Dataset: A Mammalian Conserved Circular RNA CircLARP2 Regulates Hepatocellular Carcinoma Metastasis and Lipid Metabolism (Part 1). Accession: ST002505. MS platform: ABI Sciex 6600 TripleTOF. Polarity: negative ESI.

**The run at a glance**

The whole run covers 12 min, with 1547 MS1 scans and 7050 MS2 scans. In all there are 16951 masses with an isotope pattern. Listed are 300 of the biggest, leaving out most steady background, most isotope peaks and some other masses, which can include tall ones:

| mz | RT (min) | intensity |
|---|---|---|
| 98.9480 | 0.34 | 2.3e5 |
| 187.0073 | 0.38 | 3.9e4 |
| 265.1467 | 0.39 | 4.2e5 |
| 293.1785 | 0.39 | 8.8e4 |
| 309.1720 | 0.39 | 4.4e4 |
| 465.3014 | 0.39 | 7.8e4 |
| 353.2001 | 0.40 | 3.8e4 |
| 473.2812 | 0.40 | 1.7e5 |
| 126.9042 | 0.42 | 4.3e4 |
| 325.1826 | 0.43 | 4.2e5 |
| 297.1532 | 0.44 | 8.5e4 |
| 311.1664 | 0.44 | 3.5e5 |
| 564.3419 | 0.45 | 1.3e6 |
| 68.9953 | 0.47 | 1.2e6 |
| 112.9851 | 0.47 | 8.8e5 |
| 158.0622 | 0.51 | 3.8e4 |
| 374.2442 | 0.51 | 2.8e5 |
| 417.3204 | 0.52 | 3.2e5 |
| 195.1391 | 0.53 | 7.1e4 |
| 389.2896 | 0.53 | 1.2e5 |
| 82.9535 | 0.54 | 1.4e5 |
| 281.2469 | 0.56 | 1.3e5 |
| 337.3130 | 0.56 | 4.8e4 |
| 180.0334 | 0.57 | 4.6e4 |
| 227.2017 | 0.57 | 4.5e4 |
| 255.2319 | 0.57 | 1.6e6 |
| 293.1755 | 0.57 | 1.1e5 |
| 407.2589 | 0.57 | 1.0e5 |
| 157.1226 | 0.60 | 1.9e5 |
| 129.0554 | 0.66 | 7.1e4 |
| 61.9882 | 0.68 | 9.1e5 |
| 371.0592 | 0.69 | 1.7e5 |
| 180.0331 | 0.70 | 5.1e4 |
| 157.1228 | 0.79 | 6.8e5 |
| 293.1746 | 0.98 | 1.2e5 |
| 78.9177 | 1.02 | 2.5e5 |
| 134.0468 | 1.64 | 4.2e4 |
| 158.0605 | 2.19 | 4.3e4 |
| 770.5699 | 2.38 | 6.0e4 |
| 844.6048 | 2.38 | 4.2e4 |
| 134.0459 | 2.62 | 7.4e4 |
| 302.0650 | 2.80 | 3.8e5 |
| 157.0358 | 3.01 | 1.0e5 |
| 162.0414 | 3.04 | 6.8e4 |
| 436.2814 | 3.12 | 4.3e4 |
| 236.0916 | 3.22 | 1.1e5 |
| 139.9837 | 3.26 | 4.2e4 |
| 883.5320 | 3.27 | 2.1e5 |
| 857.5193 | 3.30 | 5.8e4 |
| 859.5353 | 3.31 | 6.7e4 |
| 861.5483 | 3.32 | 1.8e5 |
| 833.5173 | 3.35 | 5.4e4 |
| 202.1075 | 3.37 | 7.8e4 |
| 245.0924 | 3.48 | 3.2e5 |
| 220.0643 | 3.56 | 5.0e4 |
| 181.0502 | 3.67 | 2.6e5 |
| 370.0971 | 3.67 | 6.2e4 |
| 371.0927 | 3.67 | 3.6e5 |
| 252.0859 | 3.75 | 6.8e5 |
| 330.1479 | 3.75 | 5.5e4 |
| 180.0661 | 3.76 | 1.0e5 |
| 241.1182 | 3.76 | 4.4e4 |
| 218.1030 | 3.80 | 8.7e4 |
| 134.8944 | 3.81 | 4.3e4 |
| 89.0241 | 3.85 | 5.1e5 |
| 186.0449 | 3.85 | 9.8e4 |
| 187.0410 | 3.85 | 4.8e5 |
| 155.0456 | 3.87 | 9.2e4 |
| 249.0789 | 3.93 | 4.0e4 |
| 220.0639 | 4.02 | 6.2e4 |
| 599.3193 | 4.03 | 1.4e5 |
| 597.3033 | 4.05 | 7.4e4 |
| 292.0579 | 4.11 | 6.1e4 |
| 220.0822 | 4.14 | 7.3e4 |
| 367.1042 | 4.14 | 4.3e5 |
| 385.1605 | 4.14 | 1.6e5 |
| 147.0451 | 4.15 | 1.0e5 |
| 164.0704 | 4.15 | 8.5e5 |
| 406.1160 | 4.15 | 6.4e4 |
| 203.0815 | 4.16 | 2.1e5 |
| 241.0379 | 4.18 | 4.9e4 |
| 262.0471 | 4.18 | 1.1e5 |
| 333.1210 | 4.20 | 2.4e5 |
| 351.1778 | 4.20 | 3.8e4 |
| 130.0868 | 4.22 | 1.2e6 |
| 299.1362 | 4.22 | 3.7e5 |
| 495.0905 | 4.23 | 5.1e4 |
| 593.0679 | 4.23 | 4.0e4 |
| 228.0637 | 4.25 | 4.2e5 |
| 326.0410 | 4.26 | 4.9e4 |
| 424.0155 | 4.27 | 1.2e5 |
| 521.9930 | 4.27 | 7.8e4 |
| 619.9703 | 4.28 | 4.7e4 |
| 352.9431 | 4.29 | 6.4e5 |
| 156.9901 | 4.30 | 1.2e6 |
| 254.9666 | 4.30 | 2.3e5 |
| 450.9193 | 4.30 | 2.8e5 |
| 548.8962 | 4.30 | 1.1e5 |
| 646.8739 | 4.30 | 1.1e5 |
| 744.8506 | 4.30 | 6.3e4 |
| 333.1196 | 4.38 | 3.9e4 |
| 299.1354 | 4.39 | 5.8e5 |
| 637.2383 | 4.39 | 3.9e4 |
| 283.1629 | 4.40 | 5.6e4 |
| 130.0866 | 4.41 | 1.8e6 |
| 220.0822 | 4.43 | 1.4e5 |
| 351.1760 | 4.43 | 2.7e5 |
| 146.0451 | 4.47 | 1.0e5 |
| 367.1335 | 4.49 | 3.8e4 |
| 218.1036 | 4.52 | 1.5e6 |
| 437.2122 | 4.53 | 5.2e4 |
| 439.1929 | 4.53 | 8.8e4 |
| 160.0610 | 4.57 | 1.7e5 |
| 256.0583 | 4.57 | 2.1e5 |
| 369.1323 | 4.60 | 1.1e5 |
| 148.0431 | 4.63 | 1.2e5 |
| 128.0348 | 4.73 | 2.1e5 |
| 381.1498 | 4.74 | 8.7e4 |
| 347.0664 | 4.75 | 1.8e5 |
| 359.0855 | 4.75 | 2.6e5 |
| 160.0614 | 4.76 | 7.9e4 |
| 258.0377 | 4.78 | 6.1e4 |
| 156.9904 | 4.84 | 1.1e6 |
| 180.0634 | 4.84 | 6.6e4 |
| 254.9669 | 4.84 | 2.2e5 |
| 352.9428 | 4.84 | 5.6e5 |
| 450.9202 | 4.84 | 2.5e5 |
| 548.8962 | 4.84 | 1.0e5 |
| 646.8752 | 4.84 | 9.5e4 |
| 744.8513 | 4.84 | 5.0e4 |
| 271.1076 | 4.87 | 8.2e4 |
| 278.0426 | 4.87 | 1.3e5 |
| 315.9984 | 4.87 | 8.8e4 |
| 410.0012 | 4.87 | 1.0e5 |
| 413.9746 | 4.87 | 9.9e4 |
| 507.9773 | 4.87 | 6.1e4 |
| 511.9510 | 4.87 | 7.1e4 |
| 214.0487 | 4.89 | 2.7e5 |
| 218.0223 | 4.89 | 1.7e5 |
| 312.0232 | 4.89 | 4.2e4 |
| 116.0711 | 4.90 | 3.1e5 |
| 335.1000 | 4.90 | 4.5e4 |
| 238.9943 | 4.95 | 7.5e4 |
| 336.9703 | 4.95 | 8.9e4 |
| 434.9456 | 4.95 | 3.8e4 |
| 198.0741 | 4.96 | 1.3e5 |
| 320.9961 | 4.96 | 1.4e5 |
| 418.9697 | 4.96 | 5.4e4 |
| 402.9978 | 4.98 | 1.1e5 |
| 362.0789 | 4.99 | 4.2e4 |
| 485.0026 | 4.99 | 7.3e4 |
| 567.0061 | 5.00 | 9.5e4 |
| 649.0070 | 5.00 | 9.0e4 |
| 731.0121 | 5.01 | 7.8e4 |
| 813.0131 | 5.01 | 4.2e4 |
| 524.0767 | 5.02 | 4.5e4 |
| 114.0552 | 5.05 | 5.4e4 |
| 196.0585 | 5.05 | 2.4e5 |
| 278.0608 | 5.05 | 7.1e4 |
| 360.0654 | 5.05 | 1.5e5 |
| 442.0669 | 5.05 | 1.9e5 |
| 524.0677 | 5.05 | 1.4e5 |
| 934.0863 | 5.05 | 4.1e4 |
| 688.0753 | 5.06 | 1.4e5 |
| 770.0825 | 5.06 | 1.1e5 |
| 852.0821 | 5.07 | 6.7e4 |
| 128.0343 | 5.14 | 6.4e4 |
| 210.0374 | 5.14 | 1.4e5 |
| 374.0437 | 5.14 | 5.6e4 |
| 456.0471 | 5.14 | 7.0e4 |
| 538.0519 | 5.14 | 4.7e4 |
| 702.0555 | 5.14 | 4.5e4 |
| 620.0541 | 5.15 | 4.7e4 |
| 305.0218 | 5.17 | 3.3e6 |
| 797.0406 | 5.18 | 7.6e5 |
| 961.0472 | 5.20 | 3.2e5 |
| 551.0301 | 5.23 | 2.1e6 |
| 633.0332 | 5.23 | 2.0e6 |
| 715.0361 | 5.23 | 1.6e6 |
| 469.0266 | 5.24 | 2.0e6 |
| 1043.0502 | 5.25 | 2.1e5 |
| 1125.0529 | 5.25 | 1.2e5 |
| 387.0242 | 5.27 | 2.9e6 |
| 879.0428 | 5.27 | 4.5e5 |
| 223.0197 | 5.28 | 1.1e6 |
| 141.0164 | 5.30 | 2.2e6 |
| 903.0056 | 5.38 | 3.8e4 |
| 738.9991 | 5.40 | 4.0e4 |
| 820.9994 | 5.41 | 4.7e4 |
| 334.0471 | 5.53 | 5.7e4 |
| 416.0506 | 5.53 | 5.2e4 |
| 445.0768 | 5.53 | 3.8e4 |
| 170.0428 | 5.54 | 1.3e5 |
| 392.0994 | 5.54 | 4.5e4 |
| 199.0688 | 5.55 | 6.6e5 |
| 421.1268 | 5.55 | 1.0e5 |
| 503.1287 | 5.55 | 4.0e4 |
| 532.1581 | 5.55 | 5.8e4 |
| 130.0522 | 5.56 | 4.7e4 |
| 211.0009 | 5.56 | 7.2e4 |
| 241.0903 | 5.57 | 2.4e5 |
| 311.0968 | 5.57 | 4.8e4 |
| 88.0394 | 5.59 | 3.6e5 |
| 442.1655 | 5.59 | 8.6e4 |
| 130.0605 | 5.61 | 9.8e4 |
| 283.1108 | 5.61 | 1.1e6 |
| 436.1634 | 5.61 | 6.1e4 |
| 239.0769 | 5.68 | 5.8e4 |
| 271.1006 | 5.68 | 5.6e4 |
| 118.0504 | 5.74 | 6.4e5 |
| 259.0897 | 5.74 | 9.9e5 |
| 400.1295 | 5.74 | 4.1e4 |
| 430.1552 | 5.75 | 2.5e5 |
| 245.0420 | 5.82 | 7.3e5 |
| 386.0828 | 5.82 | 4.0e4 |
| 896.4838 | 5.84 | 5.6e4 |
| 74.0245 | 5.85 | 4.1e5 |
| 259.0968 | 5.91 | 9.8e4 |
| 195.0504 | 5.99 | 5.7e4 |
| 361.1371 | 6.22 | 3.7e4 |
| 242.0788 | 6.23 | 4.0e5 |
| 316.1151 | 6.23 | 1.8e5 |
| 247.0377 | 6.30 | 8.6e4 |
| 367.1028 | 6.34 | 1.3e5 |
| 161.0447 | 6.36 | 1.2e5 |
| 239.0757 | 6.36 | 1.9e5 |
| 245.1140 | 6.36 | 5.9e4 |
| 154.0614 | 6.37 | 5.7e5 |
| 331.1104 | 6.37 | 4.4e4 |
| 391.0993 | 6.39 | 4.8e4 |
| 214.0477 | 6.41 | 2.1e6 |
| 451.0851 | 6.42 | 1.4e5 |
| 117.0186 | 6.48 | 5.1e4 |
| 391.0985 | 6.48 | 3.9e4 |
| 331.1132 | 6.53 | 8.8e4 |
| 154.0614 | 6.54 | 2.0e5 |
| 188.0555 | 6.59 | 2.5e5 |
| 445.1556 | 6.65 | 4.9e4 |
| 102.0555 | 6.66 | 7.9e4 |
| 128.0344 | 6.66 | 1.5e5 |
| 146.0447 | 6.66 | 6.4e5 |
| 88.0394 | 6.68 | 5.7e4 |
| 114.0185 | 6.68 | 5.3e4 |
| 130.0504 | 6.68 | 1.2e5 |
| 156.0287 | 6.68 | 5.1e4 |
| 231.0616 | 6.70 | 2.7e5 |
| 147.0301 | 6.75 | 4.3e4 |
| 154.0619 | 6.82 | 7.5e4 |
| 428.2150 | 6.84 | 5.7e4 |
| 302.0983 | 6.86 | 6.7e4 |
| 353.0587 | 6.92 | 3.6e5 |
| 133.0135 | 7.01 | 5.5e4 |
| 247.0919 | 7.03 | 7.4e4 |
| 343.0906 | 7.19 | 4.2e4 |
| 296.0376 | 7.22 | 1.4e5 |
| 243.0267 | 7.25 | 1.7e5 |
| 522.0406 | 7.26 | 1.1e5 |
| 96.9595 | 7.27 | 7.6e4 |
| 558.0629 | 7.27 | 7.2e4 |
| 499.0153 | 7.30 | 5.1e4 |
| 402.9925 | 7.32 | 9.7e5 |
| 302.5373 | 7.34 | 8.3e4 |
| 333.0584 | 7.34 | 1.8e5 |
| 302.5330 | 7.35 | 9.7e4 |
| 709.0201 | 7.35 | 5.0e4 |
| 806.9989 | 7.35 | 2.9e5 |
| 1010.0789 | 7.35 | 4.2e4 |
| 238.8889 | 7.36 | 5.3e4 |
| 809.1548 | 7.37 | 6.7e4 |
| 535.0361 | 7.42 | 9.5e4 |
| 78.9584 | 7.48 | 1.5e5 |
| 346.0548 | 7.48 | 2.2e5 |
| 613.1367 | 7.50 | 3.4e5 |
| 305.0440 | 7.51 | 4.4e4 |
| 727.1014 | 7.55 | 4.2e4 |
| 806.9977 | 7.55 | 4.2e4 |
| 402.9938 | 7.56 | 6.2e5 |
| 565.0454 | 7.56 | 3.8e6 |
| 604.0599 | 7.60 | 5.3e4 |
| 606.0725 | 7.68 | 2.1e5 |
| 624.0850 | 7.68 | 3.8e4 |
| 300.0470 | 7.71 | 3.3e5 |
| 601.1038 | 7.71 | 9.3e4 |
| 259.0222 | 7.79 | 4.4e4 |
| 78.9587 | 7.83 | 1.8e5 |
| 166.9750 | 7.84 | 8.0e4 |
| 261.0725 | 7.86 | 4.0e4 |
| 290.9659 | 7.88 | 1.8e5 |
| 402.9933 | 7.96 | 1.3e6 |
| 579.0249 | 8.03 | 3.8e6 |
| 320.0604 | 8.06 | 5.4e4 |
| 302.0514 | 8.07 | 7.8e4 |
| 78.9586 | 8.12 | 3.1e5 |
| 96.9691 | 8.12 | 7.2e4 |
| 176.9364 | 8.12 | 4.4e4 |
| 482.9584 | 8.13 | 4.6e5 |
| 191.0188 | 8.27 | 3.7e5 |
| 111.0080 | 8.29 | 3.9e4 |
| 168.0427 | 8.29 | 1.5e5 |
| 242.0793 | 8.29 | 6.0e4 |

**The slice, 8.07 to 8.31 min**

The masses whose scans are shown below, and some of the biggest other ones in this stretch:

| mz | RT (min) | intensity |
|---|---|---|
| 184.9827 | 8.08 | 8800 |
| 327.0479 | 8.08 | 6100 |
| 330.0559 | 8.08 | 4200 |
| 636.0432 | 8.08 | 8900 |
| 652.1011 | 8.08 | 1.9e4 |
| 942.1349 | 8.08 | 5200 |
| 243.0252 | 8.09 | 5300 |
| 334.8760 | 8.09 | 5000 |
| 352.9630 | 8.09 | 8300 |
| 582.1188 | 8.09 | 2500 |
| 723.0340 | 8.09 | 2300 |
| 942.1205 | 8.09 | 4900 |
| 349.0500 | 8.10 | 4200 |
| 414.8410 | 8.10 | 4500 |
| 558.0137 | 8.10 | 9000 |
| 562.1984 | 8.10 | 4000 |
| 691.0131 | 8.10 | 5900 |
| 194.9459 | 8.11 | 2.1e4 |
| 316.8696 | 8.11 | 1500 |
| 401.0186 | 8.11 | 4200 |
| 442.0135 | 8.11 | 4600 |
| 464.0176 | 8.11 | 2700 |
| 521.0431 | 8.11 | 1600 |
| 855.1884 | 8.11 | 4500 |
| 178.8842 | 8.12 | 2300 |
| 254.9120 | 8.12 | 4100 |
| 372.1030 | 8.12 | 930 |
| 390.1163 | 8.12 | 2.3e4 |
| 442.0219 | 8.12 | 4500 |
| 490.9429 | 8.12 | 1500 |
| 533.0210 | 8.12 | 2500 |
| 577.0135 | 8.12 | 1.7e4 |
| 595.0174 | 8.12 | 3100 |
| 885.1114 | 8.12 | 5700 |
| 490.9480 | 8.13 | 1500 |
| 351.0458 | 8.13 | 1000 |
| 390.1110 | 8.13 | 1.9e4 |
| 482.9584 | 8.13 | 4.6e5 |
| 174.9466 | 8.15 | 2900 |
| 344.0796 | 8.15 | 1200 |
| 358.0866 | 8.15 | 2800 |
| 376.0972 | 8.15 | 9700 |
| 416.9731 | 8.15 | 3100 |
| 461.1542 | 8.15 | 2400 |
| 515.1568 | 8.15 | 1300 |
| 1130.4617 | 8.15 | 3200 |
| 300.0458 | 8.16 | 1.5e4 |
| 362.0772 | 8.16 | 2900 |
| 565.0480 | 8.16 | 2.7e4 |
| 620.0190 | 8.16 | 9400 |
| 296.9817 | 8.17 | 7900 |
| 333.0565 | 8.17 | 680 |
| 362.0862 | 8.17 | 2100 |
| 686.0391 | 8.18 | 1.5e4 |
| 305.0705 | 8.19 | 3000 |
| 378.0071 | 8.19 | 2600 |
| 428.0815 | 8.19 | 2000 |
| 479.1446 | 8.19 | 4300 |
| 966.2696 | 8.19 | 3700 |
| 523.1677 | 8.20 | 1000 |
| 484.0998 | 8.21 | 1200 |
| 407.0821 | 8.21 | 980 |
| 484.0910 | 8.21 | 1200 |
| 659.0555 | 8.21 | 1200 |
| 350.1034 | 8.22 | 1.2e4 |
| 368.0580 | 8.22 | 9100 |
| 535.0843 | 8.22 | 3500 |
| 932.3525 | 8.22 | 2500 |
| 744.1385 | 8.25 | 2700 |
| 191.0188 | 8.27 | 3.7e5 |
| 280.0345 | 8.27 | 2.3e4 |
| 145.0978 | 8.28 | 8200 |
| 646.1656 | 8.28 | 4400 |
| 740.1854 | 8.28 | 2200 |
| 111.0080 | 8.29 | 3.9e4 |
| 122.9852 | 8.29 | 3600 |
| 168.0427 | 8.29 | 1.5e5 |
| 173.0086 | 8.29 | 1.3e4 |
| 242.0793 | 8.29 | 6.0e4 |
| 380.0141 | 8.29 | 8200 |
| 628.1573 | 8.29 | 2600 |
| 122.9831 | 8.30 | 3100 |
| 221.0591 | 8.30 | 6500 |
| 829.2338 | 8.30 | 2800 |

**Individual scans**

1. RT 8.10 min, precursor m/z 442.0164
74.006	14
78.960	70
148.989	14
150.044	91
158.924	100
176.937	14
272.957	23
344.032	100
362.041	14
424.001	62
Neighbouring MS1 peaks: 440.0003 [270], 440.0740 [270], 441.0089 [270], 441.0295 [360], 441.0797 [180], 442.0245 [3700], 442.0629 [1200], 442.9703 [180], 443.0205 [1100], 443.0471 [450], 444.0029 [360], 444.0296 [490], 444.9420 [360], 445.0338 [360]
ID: Likely Guanosine diphosphate, Nc1nc(=O)c2ncn(C3OC(COP(=O)(O)OP(=O)(O)O)C(O)C3O)c2[nH]1 (C10H15N5O11P2, [M-H]-).
Annotated peaks: 78.960 O3P- metaphosphate
Candidates for C10H15N5O11P2 [M-H]-, with the chance of each: Guanosine diphosphate, Nc1nc(=O)c2ncn(C3OC(COP(=O)(O)OP(=O)(O)O)C(O)C3O)c2[nH]1 (76%); none of these (24%)

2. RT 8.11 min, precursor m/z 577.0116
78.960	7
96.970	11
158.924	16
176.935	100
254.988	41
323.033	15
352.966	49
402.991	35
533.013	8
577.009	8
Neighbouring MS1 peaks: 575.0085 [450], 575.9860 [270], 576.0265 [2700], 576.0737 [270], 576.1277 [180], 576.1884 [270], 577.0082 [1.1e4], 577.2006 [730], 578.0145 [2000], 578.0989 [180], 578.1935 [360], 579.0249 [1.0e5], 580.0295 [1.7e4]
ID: Likely formula C15H20N2O18P2 ([M-H]-, ion C15H19N2O18P2-).
Annotated peaks: 78.960 O3P-; 96.970 H2O4P-; 577.009 precursor
Candidates for C15H20N2O18P2 [M-H]-, with the chance of each: O=CC(COP(=O)(O)OP(=O)(O)OC1OC(C(=O)O)C(O)C(O)C1O)OC(C=O)n1ccc(=O)[nH]c1=O (13%); O=C(O)C1OC(OP(=O)(O)OP(=O)(O)OCC2OC(n3ccc(=O)[nH]c3=O)C(O)C2O)C(O)C(O)C1=O (in silico) (13%); none of these (74%)

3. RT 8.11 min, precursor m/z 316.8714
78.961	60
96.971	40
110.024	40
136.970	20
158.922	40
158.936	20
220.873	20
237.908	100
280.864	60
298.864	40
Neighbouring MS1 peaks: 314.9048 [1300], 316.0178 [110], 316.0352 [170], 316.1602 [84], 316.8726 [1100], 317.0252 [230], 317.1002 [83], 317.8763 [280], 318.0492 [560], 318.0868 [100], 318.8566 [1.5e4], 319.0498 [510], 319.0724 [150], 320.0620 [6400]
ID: Reads as inorganic or metal-containing ion.

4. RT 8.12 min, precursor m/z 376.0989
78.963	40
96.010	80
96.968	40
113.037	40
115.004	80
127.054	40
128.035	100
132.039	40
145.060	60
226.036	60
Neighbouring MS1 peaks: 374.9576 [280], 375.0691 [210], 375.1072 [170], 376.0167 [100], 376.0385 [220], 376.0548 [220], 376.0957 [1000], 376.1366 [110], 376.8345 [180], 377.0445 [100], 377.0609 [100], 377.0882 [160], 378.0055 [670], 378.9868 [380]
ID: Tentative composition C13H18N3O10-.
Annotated peaks: 96.010 C4H2NO2-; 113.037 C4H5N2O2-; 115.004 C4H3O4-; 127.054 C10H7-; 128.035 C5H6NO3-; 226.036 C9H8NO6-
Candidates for C13H19N3O10 [M-H]-, with the chance of each: Glu-Asp-Asp, NC(CCC(=O)O)C(=O)NC(CC(=O)O)C(=O)NC(CC(=O)O)C(=O)O (14%); Asp-Asp-Glu, NC(CC(=O)O)C(=O)NC(CC(=O)O)C(=O)NC(CCC(=O)O)C(=O)O (11%); Asp-Glu-Asp, NC(CC(=O)O)C(=O)NC(CCC(=O)O)C(=O)NC(CC(=O)O)C(=O)O (9%); none of these (66%)

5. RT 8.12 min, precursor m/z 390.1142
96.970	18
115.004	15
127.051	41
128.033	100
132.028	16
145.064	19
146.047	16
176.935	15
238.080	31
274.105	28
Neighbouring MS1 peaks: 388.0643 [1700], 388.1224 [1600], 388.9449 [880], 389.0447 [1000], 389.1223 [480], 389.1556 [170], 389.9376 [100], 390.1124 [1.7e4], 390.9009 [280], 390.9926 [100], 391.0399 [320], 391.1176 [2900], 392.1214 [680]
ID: Ion formula C14H20N3O10-; adduct and structure open.
Annotated peaks: 115.004 C4H3O4-; 127.051 C5H7N2O2-; 146.047 C5H8NO4-; 274.105 C10H16N3O6-

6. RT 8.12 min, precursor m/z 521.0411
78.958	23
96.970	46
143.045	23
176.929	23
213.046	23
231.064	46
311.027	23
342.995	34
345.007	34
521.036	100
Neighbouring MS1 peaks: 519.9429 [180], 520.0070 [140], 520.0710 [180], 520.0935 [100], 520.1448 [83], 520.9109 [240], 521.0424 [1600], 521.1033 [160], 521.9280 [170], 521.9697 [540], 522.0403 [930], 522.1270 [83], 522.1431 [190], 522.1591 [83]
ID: Mass differences fit C6H8O6 to 345.007. By mass alone: 143.045 C5H7N2O3-.

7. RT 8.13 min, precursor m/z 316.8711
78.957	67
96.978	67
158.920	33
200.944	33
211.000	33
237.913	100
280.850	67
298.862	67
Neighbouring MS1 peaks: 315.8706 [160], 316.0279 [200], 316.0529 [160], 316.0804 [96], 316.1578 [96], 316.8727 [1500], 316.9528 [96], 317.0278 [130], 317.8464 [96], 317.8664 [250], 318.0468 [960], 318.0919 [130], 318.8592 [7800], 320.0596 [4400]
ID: Reads as inorganic or metal-containing ion.

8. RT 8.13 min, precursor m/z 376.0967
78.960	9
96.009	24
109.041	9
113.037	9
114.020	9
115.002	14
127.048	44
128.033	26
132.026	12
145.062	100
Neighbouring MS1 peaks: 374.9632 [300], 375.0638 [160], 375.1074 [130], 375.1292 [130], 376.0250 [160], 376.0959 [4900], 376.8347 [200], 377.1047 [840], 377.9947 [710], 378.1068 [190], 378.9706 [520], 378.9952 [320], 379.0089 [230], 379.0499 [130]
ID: Likely formula C13H19N3O10 ([M-H]-, ion C13H18N3O10-). A better scan would help confirm this.
Annotated peaks: 96.009 C4H2NO2-; 109.041 C5H5N2O-; 113.037 C4H5N2O2-; 114.020 C4H4NO3-; 145.062 C5H9N2O3-
Candidates for C13H19N3O10 [M-H]-, with the chance of each: Glu-Asp-Asp, NC(CCC(=O)O)C(=O)NC(CC(=O)O)C(=O)NC(CC(=O)O)C(=O)O (17%); NC(CCC(=O)NC(CC(=O)O)C(=O)NC(CC(=O)O)C(=O)O)C(=O)O (in silico) (14%); none of these (69%)

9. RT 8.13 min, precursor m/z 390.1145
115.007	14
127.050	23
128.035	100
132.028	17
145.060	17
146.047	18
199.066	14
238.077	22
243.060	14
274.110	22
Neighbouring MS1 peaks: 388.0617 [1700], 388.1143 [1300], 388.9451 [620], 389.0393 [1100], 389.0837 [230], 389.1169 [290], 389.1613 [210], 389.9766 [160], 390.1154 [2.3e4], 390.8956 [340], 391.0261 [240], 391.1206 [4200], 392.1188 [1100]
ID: Likely formula C14H21N3O10 ([M-H]-, ion C14H20N3O10-).
Annotated peaks: 128.035 C5H6NO3-; 145.060 C5H9N2O3-; 146.047 C5H8NO4-
Candidates for C14H21N3O10 [M-H]-, with the chance of each: Glu-Glu-Asp, NC(CCC(=O)O)C(=O)NC(CCC(=O)O)C(=O)NC(CC(=O)O)C(=O)O (20%); none of these (80%)

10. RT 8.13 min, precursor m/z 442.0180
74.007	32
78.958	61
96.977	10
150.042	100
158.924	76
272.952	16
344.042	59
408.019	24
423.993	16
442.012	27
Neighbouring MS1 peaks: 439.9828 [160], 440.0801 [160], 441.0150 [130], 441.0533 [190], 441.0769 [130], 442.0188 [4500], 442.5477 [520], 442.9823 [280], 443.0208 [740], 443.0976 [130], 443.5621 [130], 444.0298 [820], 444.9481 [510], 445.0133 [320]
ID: [M-H]- of C10H15N5O11P2; best candidate, uncertain: Guanosine diphosphate, Nc1nc(=O)c2ncn(C3OC(COP(=O)(O)OP(=O)(O)O)C(O)C3O)c2[nH]1.
Annotated peaks: 78.958 O3P-; 344.042 C10H11N5O7P-; 442.012 precursor
Candidates for C10H15N5O11P2 [M-H]-, with the chance of each: Guanosine diphosphate, Nc1nc(=O)c2ncn(C3OC(COP(=O)(O)OP(=O)(O)O)C(O)C3O)c2[nH]1 (58%); Nc1nc2c(ncn2C2OC(CO)C(OP(=O)(O)OP(=O)(O)O)C2O)c(=O)[nH]1 (6%); Nc1nc2c([nH]c(=O)n2C2CC(O)C(COP(=O)(O)OP(=O)(O)O)O2)c(=O)[nH]1 (4%); Nc1[nH]c(=O)nc2c1ncn2C1OC(COP(=O)(O)OP(=O)(O)O)C(O)C1O (3%); none of these (29%)

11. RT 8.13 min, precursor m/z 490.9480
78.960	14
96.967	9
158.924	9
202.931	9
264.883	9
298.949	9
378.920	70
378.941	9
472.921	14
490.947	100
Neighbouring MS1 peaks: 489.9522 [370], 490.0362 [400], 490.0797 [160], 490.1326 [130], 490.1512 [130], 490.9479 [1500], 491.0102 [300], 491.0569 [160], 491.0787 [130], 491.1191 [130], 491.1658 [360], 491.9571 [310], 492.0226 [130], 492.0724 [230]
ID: Reads as inorganic or metal-containing ion.

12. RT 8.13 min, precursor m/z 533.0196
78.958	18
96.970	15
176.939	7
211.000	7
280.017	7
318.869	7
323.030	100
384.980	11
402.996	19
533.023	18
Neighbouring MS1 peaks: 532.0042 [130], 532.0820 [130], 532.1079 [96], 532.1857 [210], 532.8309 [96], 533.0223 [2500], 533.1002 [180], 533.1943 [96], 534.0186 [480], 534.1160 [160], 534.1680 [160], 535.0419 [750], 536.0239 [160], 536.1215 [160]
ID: Likely formula C14H20N2O16P2 ([M-H]-, ion C14H19N2O16P2-).

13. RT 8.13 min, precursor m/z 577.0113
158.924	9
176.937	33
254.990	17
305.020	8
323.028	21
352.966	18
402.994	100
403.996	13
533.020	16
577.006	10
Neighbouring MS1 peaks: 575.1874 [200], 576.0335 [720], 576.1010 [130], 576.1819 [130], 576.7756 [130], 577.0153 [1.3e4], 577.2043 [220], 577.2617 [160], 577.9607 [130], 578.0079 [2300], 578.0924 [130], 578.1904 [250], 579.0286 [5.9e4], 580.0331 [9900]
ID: Likely formula C15H20N2O18P2 ([M-H]-, ion C15H19N2O18P2-).
Annotated peaks: 533.020 C14H19N2O16P2-; 577.006 precursor
Candidates for C15H20N2O18P2 [M-H]-, with the chance of each: O=CC(COP(=O)(O)OP(=O)(O)OC1OC(C(=O)O)C(O)C(O)C1O)OC(C=O)n1ccc(=O)[nH]c1=O (13%); O=C(O)C1OC(OP(=O)(O)OP(=O)(O)OCC2OC(n3ccc(=O)[nH]c3=O)C(O)C2O)C(O)C(O)C1=O (in silico) (13%); none of these (74%)

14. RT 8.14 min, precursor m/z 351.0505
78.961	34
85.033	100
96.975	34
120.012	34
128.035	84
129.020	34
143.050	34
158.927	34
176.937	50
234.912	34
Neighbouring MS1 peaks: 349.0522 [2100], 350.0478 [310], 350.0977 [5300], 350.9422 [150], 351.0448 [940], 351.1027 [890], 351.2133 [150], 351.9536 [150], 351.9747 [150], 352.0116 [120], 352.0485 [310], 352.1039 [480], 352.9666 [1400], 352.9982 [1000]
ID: Tentative composition C12H16O10P-. A better scan would help confirm this. Much of the strong signal is not assigned to this ion.

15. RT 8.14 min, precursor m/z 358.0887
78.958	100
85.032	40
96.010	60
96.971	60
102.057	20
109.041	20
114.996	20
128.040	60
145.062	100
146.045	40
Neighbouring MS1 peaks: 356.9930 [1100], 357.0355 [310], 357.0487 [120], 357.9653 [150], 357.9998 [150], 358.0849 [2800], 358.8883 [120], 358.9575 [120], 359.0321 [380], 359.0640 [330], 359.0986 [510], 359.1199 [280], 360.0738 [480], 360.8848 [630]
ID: Ion formula C13H16N3O9-; adduct and structure open. Another ion of the same compound would help confirm this. Much of the strong signal is not assigned to this ion.

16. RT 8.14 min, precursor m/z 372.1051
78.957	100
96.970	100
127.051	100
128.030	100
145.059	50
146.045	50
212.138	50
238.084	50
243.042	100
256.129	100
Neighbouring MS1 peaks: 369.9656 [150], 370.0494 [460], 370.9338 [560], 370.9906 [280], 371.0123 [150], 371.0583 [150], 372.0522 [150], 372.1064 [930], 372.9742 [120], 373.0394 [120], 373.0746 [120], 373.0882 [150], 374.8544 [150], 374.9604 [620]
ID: Appears at about the same time as scan 9, and the two masses fit one molecule, C14H21N3O10, as [M-H]- there and [M-H-H2O]- here. That would make the ion C14H18N3O9-.
Annotated peaks: 127.051 C5H7N2O2-; 146.045 C5H8NO4-; 238.084 C10H12N3O4-; 243.042 C12H7N2O4-; 256.129 C11H18N3O4-

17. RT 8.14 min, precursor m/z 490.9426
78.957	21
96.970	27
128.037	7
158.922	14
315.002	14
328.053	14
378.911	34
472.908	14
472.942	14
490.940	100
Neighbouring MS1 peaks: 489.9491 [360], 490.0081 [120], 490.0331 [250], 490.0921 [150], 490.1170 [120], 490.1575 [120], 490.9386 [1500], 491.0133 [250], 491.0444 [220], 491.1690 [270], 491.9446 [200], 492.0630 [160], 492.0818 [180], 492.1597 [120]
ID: Reads as inorganic or metal-containing ion.

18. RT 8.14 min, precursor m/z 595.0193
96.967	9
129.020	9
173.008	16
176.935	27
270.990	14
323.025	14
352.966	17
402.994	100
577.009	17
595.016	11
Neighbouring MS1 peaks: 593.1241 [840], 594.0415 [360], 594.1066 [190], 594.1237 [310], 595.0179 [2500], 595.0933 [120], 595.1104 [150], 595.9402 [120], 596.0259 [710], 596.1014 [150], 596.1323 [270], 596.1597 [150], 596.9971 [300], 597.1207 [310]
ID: Tentative composition C15H21N2O19P2-. Another ion of the same compound would help confirm this.
Annotated peaks: 129.020 C5H5O4-; 173.008 C6H5O6-; 577.009 C15H19N2O18P2-; 595.016 precursor

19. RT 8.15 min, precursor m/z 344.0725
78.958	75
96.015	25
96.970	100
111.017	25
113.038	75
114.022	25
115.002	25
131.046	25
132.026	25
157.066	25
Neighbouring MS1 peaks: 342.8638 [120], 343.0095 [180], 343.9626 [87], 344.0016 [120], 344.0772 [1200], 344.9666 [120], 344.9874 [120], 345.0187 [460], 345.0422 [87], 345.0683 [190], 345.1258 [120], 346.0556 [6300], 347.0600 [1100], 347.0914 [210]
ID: Tentative composition C12H14N3O9-. Another ion of the same compound would help confirm this.

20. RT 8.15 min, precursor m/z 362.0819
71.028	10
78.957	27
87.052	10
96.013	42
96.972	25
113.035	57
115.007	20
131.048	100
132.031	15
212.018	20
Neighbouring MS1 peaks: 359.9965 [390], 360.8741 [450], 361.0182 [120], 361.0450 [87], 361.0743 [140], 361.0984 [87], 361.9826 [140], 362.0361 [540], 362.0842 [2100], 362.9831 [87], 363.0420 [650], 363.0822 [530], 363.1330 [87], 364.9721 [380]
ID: Likely formula C12H17N3O10 ([M-H]-, ion C12H16N3O10-). A better scan would help confirm this.
Annotated peaks: 113.035 C4H5N2O2-; 132.031 C4H6NO4-
Candidates for C12H17N3O10 [M-H]-, with the chance of each: Asp-Asp-Asp, NC(CC(=O)O)C(=O)NC(CC(=O)O)C(=O)NC(CC(=O)O)C(=O)O (41%); none of these (59%)

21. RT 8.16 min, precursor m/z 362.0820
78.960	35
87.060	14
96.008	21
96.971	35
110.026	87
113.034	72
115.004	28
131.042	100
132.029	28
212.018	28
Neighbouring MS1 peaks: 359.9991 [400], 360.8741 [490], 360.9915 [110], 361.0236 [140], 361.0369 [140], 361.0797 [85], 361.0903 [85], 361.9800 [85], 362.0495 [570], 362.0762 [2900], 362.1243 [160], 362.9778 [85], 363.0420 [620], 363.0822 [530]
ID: Ion formula C12H16N3O10-; adduct and structure open. A better scan would help confirm this.

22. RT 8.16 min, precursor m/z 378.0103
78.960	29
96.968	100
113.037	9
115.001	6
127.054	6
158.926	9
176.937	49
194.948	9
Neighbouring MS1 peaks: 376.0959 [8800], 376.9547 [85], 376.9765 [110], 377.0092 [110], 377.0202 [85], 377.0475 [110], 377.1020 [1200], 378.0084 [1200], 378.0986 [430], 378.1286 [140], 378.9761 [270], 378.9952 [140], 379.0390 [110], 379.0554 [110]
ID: Reads as inorganic or metal-containing ion.

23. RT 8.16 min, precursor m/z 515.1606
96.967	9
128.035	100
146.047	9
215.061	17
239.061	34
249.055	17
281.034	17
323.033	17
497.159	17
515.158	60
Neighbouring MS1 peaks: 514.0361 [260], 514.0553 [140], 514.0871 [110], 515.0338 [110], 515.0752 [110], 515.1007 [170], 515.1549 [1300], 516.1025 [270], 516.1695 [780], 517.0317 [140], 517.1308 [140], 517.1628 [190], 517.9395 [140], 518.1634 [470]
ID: Likely formula C20H28N4O12 ([M-H]-, ion C20H27N4O12-). A better scan would help confirm this.
Annotated peaks: 128.035 C5H6NO3-; 146.047 C5H8NO4-; 249.055 C16H9O3-; 515.158 precursor
Candidates for C20H28N4O12 [M-H]-, with the chance of each: O=C(O)CCC(NC(=O)C(CCC(=O)O)NC(=O)C(CCC(=O)O)NC(=O)C1CCC(=O)N1)C(=O)O (in silico) (10%); O=C(O)CCC1NC(=O)C(CCC(=O)O)NC(=O)C(CCC(=O)O)NC(=O)C(CCC(=O)O)NC1=O (in silico) (5%); none of these (85%)

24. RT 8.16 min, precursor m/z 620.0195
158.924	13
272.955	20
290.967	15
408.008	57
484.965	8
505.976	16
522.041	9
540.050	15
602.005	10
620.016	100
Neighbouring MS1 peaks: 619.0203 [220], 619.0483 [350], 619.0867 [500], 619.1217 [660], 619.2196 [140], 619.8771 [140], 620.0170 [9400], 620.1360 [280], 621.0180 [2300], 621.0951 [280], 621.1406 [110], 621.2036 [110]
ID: Likely formula C15H22N5O16P3 ([M-H]-, ion C15H21N5O16P3-). A better scan would help confirm this.
Annotated peaks: 522.041 C15H18N5O12P2-; 540.050 C15H20N5O13P2-; 602.005 C15H19N5O15P3-; 620.016 precursor
Candidates for C15H22N5O16P3 [M-H]-, with the chance of each: ADP-ribose 1"-2" cyclic phosphate, Nc1ncnc2c1ncn2C1OC(COP(=O)(O)OP(=O)(O)OCC2OC3OP(=O)(O)OC3C2O)C(O)C1O (28%); 2'-phospho-cyclic ADP-ribose, Nc1c2ncn3c2nc[n+]1C1OC(COP(=O)(O)OP(=O)([O-])OCC2OC3C(OP(=O)(O)O)C2O)C(O)C1O (9%); Nc1ncnc2c1ncn2C1OC(COP(=O)(O)OP(=O)(O)OCC2OCC(O)=C2O)C(O)C1OP(=O)(O)O (3%); none of these (60%)

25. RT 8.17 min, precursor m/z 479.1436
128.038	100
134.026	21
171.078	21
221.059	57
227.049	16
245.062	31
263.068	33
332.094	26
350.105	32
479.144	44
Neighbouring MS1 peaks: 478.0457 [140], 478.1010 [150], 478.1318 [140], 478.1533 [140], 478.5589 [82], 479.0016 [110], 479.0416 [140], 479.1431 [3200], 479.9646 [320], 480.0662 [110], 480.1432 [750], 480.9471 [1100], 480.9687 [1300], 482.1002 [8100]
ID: Unknown.

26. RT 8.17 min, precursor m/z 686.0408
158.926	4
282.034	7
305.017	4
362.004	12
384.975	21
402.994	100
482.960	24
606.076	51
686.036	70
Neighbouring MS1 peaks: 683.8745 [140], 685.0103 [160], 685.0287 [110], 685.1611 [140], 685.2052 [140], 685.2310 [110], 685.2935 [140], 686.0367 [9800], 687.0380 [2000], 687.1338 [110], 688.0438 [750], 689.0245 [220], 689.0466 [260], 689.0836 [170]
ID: Likely formula C17H28N3O20P3 ([M-H]-, ion C17H27N3O20P3-). Likely class: Pyrimidine nucleotides.
Annotated peaks: 482.960 C9H14N2O15P3-; 606.076 C17H26N3O17P2-; 686.036 precursor
Candidates for C17H28N3O20P3 [M-H]-, with the chance of each: CC(=O)NC1C(OP(=O)(O)OP(=O)(O)OCC2OC(n3ccc(=O)[nH]c3=O)C(O)C2O)OC(CO)C(O)C1OP(=O)(O)O (16%); CC(=O)NC1C(OP(=O)(O)OP(=O)(O)OP(=O)(O)OCC2OC(n3ccc(=O)[nH]c3=O)C(O)C2O)OC(CO)C(O)C1O (in silico) (5%); none of these (79%)

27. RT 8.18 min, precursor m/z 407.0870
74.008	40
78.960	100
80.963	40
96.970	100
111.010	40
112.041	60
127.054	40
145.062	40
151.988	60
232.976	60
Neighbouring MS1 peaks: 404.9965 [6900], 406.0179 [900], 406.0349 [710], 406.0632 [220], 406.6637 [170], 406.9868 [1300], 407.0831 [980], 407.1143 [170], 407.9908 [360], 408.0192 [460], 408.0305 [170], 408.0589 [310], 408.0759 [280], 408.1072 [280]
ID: By mass alone: 112.041 C5H6NO2-, 111.010 C5H3O3-. The spectrum may be mixed.

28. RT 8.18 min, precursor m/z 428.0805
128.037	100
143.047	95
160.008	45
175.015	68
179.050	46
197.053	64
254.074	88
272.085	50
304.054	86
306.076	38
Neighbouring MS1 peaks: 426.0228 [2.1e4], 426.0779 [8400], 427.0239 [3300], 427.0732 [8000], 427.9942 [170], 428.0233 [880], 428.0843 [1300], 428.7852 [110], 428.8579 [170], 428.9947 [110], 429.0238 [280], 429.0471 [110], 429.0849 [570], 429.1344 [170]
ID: Unknown.

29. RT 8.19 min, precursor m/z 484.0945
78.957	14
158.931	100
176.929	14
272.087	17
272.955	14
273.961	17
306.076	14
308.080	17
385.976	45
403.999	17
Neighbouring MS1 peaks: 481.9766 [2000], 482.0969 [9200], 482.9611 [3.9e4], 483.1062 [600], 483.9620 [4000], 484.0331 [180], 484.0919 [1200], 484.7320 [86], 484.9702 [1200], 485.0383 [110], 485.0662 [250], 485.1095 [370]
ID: Reads as inorganic or metal-containing ion. A better scan would help confirm this. The spectrum may be mixed.

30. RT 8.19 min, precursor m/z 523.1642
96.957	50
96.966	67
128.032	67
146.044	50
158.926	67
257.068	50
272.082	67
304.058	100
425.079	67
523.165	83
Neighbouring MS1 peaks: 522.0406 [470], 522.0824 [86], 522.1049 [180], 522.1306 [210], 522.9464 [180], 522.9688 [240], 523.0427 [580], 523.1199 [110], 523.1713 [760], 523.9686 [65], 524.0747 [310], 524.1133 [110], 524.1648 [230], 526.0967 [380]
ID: Unassigned.

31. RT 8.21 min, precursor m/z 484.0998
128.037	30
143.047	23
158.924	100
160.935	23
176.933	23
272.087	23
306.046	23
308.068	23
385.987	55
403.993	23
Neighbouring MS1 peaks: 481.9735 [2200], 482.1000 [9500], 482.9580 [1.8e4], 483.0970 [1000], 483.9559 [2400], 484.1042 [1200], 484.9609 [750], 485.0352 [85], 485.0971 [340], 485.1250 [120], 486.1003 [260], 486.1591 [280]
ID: Reads as inorganic or metal-containing ion. A better scan would help confirm this. The spectrum may be mixed.

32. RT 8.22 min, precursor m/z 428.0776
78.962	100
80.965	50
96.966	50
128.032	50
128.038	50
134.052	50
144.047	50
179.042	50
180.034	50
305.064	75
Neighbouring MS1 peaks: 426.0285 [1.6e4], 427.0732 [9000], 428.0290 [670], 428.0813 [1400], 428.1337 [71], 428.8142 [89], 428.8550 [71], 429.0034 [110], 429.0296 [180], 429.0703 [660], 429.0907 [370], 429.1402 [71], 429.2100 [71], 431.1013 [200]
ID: Tentative composition C13H22N3O9S2-. Another ion of the same compound would help confirm this.
Annotated peaks: 80.965 HO3S-; 144.047 C9H6NO-; 180.034 C5H10NO4S-

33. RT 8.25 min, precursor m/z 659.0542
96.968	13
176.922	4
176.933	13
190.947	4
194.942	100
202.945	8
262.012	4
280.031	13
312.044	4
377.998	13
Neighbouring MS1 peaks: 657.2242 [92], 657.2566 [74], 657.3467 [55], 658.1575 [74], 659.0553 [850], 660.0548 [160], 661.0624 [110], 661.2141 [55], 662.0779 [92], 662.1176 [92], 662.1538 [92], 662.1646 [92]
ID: Reads as inorganic or metal-containing ion.

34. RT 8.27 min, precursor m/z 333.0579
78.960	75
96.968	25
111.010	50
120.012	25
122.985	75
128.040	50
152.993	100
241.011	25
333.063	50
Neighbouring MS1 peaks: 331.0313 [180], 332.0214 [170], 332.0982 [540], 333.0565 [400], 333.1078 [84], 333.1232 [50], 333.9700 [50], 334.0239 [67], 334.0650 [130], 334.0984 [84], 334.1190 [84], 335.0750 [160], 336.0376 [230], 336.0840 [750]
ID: Mass differences fit C6H12O6 to 152.993. By mass alone: 111.010 C5H3O3-.

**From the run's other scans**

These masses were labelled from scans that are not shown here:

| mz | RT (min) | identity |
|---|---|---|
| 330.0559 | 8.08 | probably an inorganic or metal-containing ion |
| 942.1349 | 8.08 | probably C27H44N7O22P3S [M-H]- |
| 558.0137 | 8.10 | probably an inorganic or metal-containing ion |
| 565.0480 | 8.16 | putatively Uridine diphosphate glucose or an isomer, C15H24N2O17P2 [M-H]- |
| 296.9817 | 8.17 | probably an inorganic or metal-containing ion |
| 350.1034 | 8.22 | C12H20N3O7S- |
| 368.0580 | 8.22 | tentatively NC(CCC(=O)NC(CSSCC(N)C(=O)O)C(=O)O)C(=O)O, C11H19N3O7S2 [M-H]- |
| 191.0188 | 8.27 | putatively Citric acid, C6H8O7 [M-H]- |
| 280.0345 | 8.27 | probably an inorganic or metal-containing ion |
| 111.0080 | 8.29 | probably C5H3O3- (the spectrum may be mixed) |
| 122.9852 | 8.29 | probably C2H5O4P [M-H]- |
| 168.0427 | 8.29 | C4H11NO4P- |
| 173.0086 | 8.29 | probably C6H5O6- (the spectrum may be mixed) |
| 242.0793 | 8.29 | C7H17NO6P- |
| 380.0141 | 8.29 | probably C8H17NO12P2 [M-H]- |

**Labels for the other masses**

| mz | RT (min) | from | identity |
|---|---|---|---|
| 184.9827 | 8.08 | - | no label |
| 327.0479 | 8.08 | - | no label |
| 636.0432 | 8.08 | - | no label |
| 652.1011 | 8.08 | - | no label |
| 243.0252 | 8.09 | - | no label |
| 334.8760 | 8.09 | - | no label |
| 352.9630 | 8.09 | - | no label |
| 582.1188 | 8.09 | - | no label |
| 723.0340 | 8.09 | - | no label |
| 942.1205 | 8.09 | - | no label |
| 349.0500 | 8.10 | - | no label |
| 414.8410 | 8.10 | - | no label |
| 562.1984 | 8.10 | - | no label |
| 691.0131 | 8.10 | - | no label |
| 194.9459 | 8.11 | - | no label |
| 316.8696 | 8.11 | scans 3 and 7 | probably an inorganic or metal-containing ion |
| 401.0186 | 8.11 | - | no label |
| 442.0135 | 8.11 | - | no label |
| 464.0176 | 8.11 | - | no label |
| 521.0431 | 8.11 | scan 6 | no label |
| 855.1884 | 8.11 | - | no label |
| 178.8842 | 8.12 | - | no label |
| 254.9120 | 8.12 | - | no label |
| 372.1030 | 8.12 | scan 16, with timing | probably [M-H-H2O]- of the molecule that gives 390.1163 (C14H21N3O10) |
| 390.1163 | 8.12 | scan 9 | probably C14H21N3O10 [M-H]- |
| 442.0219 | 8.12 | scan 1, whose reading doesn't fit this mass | no label |
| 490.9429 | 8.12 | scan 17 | probably an inorganic or metal-containing ion |
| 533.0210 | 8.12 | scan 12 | probably C14H20N2O16P2 [M-H]- |
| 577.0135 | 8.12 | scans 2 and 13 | probably C15H20N2O18P2 [M-H]- |
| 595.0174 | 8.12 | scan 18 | tentatively C15H21N2O19P2- |
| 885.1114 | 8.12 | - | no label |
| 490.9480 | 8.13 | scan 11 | probably an inorganic or metal-containing ion |
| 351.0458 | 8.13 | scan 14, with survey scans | probably an isotope peak of 349.0500, and not the ion that its scan alone suggests |
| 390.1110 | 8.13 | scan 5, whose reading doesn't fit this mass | no label |
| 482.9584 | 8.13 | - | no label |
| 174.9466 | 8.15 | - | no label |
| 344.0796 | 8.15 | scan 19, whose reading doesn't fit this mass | no label |
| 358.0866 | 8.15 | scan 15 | probably C13H16N3O9- (the spectrum may be mixed) |
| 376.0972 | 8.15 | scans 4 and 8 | probably C13H19N3O10 [M-H]- |
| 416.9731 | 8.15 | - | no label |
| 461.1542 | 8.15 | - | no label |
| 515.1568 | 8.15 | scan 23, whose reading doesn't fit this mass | no label |
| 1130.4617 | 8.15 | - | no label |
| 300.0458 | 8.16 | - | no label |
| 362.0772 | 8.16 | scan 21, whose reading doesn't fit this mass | no label |
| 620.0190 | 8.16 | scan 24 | probably C15H22N5O16P3 [M-H]- |
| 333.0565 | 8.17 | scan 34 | no label |
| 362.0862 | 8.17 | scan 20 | probably C12H17N3O10 [M-H]- |
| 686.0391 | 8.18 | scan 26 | probably C17H28N3O20P3 [M-H]- |
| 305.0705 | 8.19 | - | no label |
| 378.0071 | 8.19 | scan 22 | probably an inorganic or metal-containing ion |
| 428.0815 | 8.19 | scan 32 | tentatively C13H22N3O9S2- |
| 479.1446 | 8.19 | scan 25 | no label |
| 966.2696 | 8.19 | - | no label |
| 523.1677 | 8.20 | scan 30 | no label |
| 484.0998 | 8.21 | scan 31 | probably an inorganic or metal-containing ion |
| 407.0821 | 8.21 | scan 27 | no label |
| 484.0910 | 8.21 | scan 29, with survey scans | probably an isotope peak of 482.0994 |
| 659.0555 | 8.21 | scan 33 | probably an inorganic or metal-containing ion |
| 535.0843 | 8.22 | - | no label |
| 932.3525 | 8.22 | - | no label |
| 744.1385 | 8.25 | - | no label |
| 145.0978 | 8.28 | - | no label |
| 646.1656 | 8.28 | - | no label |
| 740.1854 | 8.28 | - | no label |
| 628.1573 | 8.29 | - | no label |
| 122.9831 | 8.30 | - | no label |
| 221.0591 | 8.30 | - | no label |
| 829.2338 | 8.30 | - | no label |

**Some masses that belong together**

- At 8.12 min, 2 masses probably come from one molecule, C14H21N3O10: 390.1163 [M-H]- and 372.1030 [M-H-H2O]-.